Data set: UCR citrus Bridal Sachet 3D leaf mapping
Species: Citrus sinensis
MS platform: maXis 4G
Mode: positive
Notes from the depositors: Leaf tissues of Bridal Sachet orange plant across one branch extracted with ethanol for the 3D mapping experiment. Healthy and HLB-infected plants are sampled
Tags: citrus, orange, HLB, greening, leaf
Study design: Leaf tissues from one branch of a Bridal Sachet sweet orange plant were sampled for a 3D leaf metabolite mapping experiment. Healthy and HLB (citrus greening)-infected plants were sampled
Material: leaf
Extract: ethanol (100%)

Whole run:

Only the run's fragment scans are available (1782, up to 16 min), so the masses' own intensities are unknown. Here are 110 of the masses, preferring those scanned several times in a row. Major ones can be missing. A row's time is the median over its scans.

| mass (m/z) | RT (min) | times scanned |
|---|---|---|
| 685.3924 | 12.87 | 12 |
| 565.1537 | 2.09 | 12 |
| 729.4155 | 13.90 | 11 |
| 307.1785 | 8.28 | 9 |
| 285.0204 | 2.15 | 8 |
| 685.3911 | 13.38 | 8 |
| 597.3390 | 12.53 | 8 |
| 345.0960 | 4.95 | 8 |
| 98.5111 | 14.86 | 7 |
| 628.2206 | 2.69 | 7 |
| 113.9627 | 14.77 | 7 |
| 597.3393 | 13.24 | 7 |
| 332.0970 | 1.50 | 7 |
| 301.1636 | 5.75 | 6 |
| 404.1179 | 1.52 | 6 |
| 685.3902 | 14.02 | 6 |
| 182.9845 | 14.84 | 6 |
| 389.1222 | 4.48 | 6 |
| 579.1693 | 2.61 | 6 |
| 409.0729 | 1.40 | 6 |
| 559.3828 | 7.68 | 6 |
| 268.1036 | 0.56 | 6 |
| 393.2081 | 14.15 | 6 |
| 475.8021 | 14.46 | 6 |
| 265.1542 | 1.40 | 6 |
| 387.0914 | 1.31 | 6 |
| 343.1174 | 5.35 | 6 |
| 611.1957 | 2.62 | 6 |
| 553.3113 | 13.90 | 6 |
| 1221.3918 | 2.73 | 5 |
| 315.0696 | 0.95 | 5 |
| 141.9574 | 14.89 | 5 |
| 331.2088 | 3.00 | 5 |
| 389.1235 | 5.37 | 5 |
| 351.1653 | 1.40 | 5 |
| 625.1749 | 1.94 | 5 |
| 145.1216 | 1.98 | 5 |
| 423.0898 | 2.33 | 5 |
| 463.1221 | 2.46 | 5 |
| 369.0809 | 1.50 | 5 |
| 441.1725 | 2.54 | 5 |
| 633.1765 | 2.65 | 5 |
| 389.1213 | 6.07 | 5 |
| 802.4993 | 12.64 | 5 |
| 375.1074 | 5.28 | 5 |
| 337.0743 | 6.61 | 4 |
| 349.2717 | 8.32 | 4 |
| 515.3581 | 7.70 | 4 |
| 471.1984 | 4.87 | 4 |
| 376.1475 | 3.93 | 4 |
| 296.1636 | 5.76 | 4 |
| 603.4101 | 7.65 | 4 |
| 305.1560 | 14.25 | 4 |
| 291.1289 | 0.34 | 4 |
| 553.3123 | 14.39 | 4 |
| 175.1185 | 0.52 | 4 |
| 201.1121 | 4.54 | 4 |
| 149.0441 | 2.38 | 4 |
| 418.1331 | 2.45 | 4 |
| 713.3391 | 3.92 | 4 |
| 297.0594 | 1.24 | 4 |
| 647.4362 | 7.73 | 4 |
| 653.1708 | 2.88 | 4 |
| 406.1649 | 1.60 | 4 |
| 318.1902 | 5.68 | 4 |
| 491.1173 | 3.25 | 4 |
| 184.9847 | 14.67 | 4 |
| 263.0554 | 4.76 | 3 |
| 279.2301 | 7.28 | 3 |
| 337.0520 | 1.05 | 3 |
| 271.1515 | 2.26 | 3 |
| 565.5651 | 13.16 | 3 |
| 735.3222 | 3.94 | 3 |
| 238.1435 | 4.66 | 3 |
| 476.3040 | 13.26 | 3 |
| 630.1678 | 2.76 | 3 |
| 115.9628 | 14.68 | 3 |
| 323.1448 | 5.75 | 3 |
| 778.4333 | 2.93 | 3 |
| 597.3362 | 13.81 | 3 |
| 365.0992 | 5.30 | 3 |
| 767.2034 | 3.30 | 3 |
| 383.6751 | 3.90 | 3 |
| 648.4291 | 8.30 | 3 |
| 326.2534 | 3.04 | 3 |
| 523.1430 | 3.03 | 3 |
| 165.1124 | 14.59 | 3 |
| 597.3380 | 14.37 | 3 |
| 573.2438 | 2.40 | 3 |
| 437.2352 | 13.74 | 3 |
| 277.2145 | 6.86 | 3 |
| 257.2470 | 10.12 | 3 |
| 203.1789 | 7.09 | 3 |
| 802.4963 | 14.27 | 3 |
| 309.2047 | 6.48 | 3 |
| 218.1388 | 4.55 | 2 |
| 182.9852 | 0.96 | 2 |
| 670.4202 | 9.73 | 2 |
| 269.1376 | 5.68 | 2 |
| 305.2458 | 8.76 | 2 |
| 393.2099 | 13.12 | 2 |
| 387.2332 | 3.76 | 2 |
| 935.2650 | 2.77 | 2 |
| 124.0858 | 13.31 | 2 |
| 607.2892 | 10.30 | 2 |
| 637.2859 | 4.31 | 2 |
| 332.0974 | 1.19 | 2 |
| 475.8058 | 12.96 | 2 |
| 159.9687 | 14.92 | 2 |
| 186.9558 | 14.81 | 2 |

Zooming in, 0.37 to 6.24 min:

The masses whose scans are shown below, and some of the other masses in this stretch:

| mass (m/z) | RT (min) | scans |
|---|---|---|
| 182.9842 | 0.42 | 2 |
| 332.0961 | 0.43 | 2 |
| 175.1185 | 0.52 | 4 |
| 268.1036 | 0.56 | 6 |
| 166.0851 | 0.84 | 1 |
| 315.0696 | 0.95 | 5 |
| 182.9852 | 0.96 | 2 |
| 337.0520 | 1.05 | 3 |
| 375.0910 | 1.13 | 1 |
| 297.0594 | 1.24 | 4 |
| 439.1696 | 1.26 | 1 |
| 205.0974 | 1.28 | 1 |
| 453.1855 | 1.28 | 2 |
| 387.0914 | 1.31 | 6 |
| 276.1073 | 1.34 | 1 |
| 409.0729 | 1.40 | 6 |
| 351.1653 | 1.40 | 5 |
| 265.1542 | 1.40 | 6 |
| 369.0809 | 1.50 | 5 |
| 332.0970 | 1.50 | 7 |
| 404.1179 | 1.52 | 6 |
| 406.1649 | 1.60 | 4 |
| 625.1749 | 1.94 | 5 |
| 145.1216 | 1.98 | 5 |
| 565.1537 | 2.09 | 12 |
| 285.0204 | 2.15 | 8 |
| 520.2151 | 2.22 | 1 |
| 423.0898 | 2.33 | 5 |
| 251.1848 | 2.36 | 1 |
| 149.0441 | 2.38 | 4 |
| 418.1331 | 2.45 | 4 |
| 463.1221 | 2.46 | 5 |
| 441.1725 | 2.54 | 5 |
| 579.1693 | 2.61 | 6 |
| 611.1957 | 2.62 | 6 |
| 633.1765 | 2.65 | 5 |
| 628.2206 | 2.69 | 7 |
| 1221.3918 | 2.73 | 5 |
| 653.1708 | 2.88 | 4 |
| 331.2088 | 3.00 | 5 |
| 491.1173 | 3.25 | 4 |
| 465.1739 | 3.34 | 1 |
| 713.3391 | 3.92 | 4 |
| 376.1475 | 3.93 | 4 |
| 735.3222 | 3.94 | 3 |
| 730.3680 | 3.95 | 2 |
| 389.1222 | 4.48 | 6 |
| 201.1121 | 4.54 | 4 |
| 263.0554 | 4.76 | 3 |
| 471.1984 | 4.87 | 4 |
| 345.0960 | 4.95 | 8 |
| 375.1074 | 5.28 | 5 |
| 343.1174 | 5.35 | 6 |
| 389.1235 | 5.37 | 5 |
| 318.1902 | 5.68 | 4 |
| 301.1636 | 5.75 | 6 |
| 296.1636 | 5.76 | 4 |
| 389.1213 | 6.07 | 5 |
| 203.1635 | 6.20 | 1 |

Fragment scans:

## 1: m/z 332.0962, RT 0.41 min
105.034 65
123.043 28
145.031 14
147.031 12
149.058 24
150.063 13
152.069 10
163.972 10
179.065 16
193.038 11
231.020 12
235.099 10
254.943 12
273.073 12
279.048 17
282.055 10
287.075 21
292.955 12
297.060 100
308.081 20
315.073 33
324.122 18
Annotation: Ion C13H18NO9+, likely [M+NH4]+ of C13H14O9; structure open. This scan alone may not settle the call. (p = 0.92).
Candidates for C13H14O9 [M+NH4]+, with the chance of each: 2-benzoyloxy-3,4,5-trihydroxyhexanedioic acid, O=C(OC(C(=O)O)C(O)C(O)C(O)C(=O)O)c1ccccc1, p=45%; O=C(OC(C(O)C(=O)O)C(O)C(O)C(=O)O)c1ccccc1 (in silico), p=4%; none of these, p=51%
Peak formulas, by exact mass: 297.060: C13H13O8+ (H2O + NH3 lost); 287.075: C12H15O8+ (CH3NO lost); 279.048: C13H11O7+ (2 H2O + NH3 lost); 152.069: C8H10NO2+ (C5H8O7 lost); 149.058: C9H9O2+ (C4H9NO7 lost); 123.043: C7H7O2+; 105.034: C7H5O+

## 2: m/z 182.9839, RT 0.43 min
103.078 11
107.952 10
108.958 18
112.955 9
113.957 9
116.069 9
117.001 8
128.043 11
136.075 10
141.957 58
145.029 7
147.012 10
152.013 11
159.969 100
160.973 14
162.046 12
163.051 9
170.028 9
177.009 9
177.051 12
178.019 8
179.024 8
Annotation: Reads as inorganic or metal-containing ion. This scan alone may not settle the call. (p = 0.78)

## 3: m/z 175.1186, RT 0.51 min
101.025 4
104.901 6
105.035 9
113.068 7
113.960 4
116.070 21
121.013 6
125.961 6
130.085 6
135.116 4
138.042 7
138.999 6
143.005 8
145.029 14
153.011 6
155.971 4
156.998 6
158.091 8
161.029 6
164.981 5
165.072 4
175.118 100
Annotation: [M+H]+ of C6H14N4O2; best candidate, uncertain: Arginine, NC(N)=NCCCC(N)C(=O)O.

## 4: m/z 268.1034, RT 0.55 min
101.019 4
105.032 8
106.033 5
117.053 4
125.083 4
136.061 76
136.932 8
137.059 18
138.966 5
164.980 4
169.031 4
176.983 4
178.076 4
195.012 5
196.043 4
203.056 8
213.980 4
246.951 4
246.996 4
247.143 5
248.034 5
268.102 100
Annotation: Ion C10H14N5O4+, likely [M+H]+ of C10H13N5O4; structure open. (p = 0.90). Likely class: Purine nucleosides.
Candidates for C10H13N5O4 [M+H]+, with the chance of each: Adenosine, Nc1ncnc2c1ncn2C1OC(CO)C(O)C1O, p=23%; none of these, p=77%
Peak formulas, by exact mass: 268.102: C10H14N5O4+ (precursor); 203.056: C9H7N4O2+; 136.061: C5H6N5+ (C5H8O4 lost); 105.032: C7H5O+ (C3H9N5O3 lost)

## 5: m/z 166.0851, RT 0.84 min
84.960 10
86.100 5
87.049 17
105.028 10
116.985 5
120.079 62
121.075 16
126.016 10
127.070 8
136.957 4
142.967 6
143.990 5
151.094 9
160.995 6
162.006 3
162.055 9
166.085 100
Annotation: Ion formula C9H12NO2+; adduct and structure open. This scan alone may not settle the call.

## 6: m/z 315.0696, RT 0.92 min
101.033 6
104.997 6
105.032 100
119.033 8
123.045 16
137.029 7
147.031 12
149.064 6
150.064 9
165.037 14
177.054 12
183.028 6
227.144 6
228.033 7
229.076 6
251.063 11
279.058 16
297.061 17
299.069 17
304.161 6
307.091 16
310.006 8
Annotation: [M+H]+ of C13H14O9; best candidate, uncertain: 2-benzoyloxy-3,4,5-trihydroxyhexanedioic acid, O=C(OC(C(=O)O)C(O)C(O)C(O)C(=O)O)c1ccccc1. This scan alone may not settle the call. (p = 0.59).
Candidates for C13H14O9 [M+H]+, with the chance of each: 2-benzoyloxy-3,4,5-trihydroxyhexanedioic acid, O=C(OC(C(=O)O)C(O)C(O)C(O)C(=O)O)c1ccccc1, p=59%; none of these, p=41%
Peak formulas, by exact mass: 297.061: C13H13O8+ (H2O lost); 183.028: C8H7O5+ (C5H8O4 lost); 177.054: C10H9O3+ (C3H6O6 lost); 165.037: C5H9O6+ (C8H6O3 lost); 119.033: C4H7O4+ (C9H8O5 lost); 105.032: C7H5O+

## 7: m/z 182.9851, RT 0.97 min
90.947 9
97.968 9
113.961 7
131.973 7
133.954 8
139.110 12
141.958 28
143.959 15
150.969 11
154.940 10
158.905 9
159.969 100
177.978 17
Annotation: Reads as inorganic or metal-containing ion. (p = 0.80)

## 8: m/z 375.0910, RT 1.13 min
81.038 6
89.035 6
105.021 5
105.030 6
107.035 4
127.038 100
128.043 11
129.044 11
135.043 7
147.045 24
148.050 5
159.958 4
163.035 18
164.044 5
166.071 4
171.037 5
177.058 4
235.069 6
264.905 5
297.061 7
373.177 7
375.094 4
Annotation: Ion C15H19O11+, likely [M+H]+ of C15H18O11; structure open. This scan alone may not settle the call. (p = 0.92).
Candidates for C15H18O11 [M+H]+, with the chance of each: Cc1occc(=O)c1OC1OC(COC(=O)CC(=O)O)C(O)C(O)C1O (in silico), p=18%; none of these, p=82%
Peak formulas, by exact mass: 375.094: C15H19O11+ (precursor); 297.061: C13H13O8+ (C2H6O3 lost); 147.045: C9H7O2+; 135.043: C8H7O2+; 127.038: C6H7O3+

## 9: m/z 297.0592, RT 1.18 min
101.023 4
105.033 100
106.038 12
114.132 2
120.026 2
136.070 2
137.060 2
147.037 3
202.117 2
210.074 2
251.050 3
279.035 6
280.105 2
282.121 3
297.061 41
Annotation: Ion C13H13O8+, likely [M+H]+ of C13H12O8; structure open. This scan alone may not settle the call. (p = 0.72).
Candidates for C13H12O8 [M+H]+, with the chance of each: 2-(2-benzoyloxy-2-oxoethyl)-2-hydroxybutanedioic acid, O=C(O)CC(O)(CC(=O)OC(=O)c1ccccc1)C(=O)O, p=8%; 2-benzoyloxypropane-1,2,3-tricarboxylic acid, O=C(O)CC(CC(=O)O)(OC(=O)c1ccccc1)C(=O)O, p=5%; none of these, p=87%
Peak formulas, by exact mass: 297.061: C13H13O8+ (precursor); 105.033: C7H5O+ (C6H8O7 lost)

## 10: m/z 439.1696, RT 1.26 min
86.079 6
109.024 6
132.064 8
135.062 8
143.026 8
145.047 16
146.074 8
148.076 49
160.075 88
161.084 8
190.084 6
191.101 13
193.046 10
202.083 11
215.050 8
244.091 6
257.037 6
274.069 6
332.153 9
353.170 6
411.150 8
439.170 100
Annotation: Ion C20H27N2O9+, likely [M+H]+ of C20H26N2O9; structure open. This scan alone may not settle the call. (p = 0.93).
Candidates for C20H26N2O9 [M+H]+, with the chance of each: CNCCc1c[nH]c2ccc(OC3OC(COC(=O)CC(=O)O)C(O)C(O)C3O)cc12 (in silico), p=16%; none of these, p=84%
Peak formulas, by exact mass: 439.170: C20H27N2O9+ (precursor); 353.170: C17H25N2O6+ (C3H2O3 lost); 274.069: C14H12NO5+ (C6H15NO4 lost); 257.037: C9H9N2O7+ (C11H18O2 lost); 193.046: C5H9N2O6+; 191.101: C7H15N2O4+; 190.084: C11H12NO2+; 160.075: C10H10NO+; 148.076: C9H10NO+; 145.047: C6H9O4+; 132.064: C5H10NO3+

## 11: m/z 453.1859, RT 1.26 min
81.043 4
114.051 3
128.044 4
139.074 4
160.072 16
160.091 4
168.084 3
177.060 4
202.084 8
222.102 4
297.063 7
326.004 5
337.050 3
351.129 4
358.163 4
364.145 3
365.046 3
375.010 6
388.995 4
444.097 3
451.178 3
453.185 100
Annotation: Ion formula C21H29N2O9+; adduct and structure open. This scan alone may not settle the call.

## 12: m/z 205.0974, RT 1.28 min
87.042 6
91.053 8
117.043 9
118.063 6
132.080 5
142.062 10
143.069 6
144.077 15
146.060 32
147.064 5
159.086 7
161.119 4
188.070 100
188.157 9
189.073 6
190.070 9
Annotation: Likely Tryptophan, NC(Cc1c[nH]c2ccccc12)C(=O)O (C11H12N2O2, [M+H]+). (p = 0.87). Likely class: Indoles and derivatives. This scan alone may not settle the call.
Candidates for C11H12N2O2 [M+H]+, with the chance of each: Tryptophan, NC(Cc1c[nH]c2ccccc12)C(=O)O, p=87%; none of these, p=13%
Peak formulas, by exact mass: 188.070: C11H10NO2+ (NH3 lost); 146.060: C9H8NO+ (C2H5NO lost); 132.080: C9H10N+ (*Cc1c[nH]c2ccccc12); 118.063: C8H8N+ (*c1c[nH]c2ccccc12); 117.043: C7H5N2+ (C4H8O2 lost); 91.053: C7H7+ (C4H6N2O2 lost)

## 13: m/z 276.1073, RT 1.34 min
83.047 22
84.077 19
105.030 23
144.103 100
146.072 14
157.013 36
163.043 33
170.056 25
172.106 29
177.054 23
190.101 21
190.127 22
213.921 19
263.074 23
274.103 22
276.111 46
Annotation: Ion formula probably C11H18NO7+. This scan alone may not settle the call.

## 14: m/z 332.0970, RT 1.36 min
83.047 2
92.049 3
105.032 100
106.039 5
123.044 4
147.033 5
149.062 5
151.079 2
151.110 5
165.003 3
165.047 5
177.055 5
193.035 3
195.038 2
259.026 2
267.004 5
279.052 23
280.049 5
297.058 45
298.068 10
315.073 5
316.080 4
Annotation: Ion C13H18NO9+, likely [M+NH4]+ of C13H14O9; structure open. This scan alone may not settle the call. (p = 0.93).
Candidates for C13H14O9 [M+NH4]+, with the chance of each: 2-benzoyloxy-3,4,5-trihydroxyhexanedioic acid, O=C(OC(C(=O)O)C(O)C(O)C(O)C(=O)O)c1ccccc1, p=45%; O=C(OC(C(O)C(=O)O)C(O)C(O)C(=O)O)c1ccccc1 (in silico), p=4%; none of these, p=51%
Peak formulas, by exact mass: 297.058: C13H13O8+ (H2O + NH3 lost); 177.055: C10H9O3+ (C3H9NO6 lost); 151.110: C10H15O+ (C3H3NO8 lost); 123.044: C7H7O2+; 105.032: C7H5O+

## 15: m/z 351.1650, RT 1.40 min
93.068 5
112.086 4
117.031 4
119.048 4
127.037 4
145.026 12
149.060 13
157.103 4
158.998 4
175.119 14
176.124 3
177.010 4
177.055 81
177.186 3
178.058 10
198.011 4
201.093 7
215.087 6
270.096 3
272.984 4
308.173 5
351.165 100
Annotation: Ion C16H23N4O5+, likely [M+H]+ of C16H22N4O5; structure open. This scan alone may not settle the call. (p = 0.78).
Candidates for C16H22N4O5 [M+H]+, with the chance of each: COc1cc(C=CC(=O)NC(CCCNC(=N)N)C(=O)O)ccc1O (in silico), p=8%; COc1ccc(C=CC(=O)NC(CCCN=C(N)N)C(=O)O)cc1O, p=5%; COc1cc(C=CC(=O)OC(=O)C(N)CCCN=C(N)N)ccc1O, p=3%; none of these, p=84%
Peak formulas, by exact mass: 351.165: C16H23N4O5+ (precursor); 177.055: C10H9O3+ (C6H14N4O2 lost); 175.119: C6H15N4O2+ (C10H8O3 lost); 149.060: C9H9O2+; 119.048: C8H7O+; 112.086: C5H10N3+; 93.068: C7H9+

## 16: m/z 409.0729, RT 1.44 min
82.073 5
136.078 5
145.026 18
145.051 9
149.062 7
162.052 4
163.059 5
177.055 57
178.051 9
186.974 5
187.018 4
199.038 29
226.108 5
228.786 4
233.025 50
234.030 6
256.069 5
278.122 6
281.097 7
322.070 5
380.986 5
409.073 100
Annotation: Ion formula probably C16H18NaO11+. (p = 0.59).
Candidates for C16H18O11 [M+Na]+, with the chance of each: O-Feruloylgalactaric acid, COc1cc(C=CC(=O)OC(C(=O)O)C(O)C(O)C(O)C(=O)O)ccc1O, p=19%; none of these, p=81%
Peak formulas, by exact mass: 409.073: C16H18NaO11+ (precursor); 233.025: C6H10NaO8+ (C10H8O3 lost); 177.055: C10H9O3+; 163.059: C6H11O5+; 145.051: C6H9O4+; 145.026: C7H6NaO2+

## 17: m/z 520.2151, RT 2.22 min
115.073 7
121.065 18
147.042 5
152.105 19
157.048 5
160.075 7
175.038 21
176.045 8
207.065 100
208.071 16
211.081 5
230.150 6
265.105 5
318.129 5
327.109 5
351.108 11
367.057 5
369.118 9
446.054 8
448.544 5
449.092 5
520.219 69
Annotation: Ion formula C26H34NO10+; adduct and structure open. (p = 0.99). Likely class: Cinnamic acids and derivatives.
Peak formulas, by exact mass: 520.219: C26H34NO10+ (precursor); 369.118: C17H21O9+ (C9H13NO lost); 351.108: C17H19O8+ (C9H15NO2 lost); 265.105: C14H17O5+; 211.081: C7H15O7+; 207.065: C11H11O4+; 175.038: C10H7O3+; 160.075: C10H10NO+; 157.048: C7H9O4+; 147.042: C9H7O2+; 121.065: C8H9O+; 115.073: C6H11O2+

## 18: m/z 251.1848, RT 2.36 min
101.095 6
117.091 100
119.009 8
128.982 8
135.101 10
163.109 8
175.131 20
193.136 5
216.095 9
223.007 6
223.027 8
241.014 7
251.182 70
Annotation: Ion C12H27O5+, likely [M+H]+ of C12H26O5; structure open. (p = 0.95).
Candidates for C12H26O5 [M+H]+, with the chance of each: CC(O)COCC(C)OC(C)COCC(C)O, p=29%; Tetrapropylene glycol, CC(O)COC(C)COC(C)COC(C)CO, p=18%; CC(O)COC(C)COCC(C)OCC(C)O, p=17%; 1-[2-[2-(2-hydroxypropoxy)propoxy]propoxy]propan-2-ol, CC(O)COCC(C)OCC(C)OCC(C)O, p=9%; 3-[3-[3-(3-hydroxypropoxy)propoxy]propoxy]propan-1-ol, OCCCOCCCOCCCOCCCO, p=9%; none of these, p=18%
Peak formulas, by exact mass: 251.182: C12H27O5+ (precursor); 175.131: C9H19O3+ (C3H8O2 lost); 135.101: C6H15O3+ (C6H12O2 lost); 117.091: C6H13O2+ (C6H14O3 lost); 101.095: C6H13O+ (C6H14O4 lost)

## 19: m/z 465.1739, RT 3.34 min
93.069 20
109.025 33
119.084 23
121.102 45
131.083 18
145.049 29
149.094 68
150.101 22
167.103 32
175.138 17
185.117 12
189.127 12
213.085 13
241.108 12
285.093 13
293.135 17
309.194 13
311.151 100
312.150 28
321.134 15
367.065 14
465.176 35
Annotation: Ion formula C23H29O10+; adduct and structure open. (p = 0.93).
Peak formulas, by exact mass: 465.176: C23H29O10+ (precursor); 367.065: C16H15O10+ (C7H14 lost); 321.134: C17H21O6+ (C6H8O4 lost); 311.151: C16H23O6+ (C7H6O4 lost); 293.135: C16H21O5+ (C7H8O5 lost); 241.108: C12H17O5+; 189.127: C13H17O+; 185.117: C10H17O3+; 149.094: C10H13O+; 145.049: C6H9O4+; 121.102: C9H13+; 119.084: C9H11+; 93.069: C7H9+

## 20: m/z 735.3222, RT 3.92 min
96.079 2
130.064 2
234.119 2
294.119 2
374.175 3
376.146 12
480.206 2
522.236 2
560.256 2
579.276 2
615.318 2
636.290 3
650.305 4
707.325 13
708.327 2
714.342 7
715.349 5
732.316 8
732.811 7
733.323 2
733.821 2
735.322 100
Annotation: [M+Na]+ of C37H44N8O7; a weak lead is Citrusin II, CC1NC(=O)C2CCCN2C(=O)CNC(=O)CNC(=O)C(Cc2c[nH]c3ccccc23)NC(=O)C(Cc2ccccc2)NC(=O)C2CCCN2C1=O or something close to it. This scan alone may not settle the call. (p = 0.51).
Peak formulas, by exact mass: 735.322: C37H44N8NaO7+ (precursor); 707.325: C36H44N8NaO6+ (CO lost); 130.064: C9H8N+; 96.079: C4H11NNa+

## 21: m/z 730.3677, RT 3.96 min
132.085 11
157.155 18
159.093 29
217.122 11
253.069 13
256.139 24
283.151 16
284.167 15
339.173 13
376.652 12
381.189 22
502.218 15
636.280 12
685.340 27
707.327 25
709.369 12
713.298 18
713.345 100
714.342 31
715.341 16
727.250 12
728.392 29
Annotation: Elutes with scan 20, and the two masses fit one molecule, C37H44N8O7, as [M+Na]+ there and [M+NH4]+ here. The ion is then C37H48N9O7+.
Peak formulas, by exact mass: 713.345: C37H45N8O7+ (NH3 lost); 685.340: C36H45N8O6+ (CH3NO lost); 217.122: C14H17O2+

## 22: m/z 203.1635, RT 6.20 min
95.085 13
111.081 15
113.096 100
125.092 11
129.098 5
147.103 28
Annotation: Ion C11H23O3+, likely [M+H]+ of C11H22O3; structure open. (p = 0.94).
Peak formulas, by exact mass: 113.096: C7H13O+ (C4H10O2 lost); 111.081: C7H11O+; 95.085: C7H11+

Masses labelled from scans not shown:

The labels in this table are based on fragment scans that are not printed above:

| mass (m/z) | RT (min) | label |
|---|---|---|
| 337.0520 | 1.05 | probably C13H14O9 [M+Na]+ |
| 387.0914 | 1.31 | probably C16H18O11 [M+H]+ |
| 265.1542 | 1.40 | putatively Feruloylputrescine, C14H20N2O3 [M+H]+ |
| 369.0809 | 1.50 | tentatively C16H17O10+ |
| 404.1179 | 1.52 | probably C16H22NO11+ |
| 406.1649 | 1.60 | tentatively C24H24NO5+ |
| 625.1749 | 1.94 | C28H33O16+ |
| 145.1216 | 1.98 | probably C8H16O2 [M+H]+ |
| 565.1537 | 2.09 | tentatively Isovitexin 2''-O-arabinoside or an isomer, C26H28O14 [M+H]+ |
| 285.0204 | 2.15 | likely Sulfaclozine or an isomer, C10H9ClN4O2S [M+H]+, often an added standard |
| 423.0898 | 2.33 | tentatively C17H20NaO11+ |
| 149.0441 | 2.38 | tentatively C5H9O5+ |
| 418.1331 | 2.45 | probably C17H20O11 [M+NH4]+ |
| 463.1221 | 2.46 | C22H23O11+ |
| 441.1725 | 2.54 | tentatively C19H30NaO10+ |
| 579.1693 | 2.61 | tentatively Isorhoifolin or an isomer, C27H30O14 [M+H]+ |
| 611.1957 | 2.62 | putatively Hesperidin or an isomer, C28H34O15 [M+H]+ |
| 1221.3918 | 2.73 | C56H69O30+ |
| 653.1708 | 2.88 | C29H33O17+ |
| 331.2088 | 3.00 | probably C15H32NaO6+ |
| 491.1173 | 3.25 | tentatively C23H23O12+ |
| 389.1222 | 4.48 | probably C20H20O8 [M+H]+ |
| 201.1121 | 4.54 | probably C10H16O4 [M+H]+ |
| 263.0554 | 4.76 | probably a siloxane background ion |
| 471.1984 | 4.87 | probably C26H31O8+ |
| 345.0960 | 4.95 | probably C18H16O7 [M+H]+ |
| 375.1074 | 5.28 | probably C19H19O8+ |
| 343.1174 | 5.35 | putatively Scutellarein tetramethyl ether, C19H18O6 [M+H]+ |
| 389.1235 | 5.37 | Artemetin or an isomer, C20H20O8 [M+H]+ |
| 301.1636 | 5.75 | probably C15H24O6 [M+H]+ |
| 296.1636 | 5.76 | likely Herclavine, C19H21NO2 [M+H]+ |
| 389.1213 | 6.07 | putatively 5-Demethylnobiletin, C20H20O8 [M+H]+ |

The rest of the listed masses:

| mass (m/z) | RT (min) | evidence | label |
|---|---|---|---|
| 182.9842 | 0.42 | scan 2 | probably an inorganic or metal-containing ion |
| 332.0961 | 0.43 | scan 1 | probably C13H14O9 [M+NH4]+ |
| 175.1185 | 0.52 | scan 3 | tentatively Arginine, C6H14N4O2 [M+H]+ |
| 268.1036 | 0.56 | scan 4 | probably C10H13N5O4 [M+H]+ |
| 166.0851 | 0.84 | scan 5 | probably C9H12NO2+ |
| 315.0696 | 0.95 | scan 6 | tentatively 2-benzoyloxy-3,4,5-trihydroxyhexanedioic acid, C13H14O9 [M+H]+ |
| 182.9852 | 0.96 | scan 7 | probably an inorganic or metal-containing ion |
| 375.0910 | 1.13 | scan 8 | probably C15H18O11 [M+H]+ |
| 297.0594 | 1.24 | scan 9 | probably C13H12O8 [M+H]+ |
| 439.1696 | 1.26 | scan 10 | probably C20H26N2O9 [M+H]+ |
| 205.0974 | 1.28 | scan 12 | likely Tryptophan, C11H12N2O2 [M+H]+ |
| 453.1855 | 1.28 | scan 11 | probably C21H29N2O9+ |
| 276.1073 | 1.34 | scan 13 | tentatively C11H18NO7+ |
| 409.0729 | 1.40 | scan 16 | tentatively C16H18NaO11+ |
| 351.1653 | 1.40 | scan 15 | probably C16H22N4O5 [M+H]+ |
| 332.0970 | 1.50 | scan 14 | probably C13H14O9 [M+NH4]+ |
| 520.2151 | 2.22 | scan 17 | C26H34NO10+ |
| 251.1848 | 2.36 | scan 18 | probably C12H26O5 [M+H]+ |
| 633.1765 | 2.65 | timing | probably [M+Na]+ of the molecule that gives 611.1957 (putatively Hesperidin or an isomer) |
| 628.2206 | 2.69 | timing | probably [M+NH4]+ of the molecule that gives 611.1957 (putatively Hesperidin or an isomer) |
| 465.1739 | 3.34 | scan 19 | C23H29O10+ |
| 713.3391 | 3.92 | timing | probably [M+H]+ of the molecule that gives 735.3222 (tentatively Citrusin II or an isomer) |
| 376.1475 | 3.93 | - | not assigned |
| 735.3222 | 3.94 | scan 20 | tentatively Citrusin II or an isomer, C37H44N8O7 [M+Na]+ |
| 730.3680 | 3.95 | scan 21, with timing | probably [M+NH4]+ of the molecule that gives 735.3222 (tentatively Citrusin II or an isomer) |
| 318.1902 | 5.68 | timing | probably [M+NH4]+ of the molecule that gives 301.1636 (C15H24O6) |
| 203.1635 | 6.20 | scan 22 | probably C11H22O3 [M+H]+ |

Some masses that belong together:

- At 2.62 min, 3 masses probably come from one molecule, putatively Hesperidin or an isomer (C28H34O15): 611.1957 [M+H]+, 633.1765 [M+Na]+ and 628.2206 [M+NH4]+.
- At 3.94 min, 3 masses probably come from one molecule, tentatively Citrusin II or an isomer (C37H44N8O7): 735.3222 [M+Na]+, 713.3391 [M+H]+ and 730.3680 [M+NH4]+.
- At 5.75 min, 2 masses probably come from one molecule, C15H24O6: 301.1636 [M+H]+ and 318.1902 [M+NH4]+.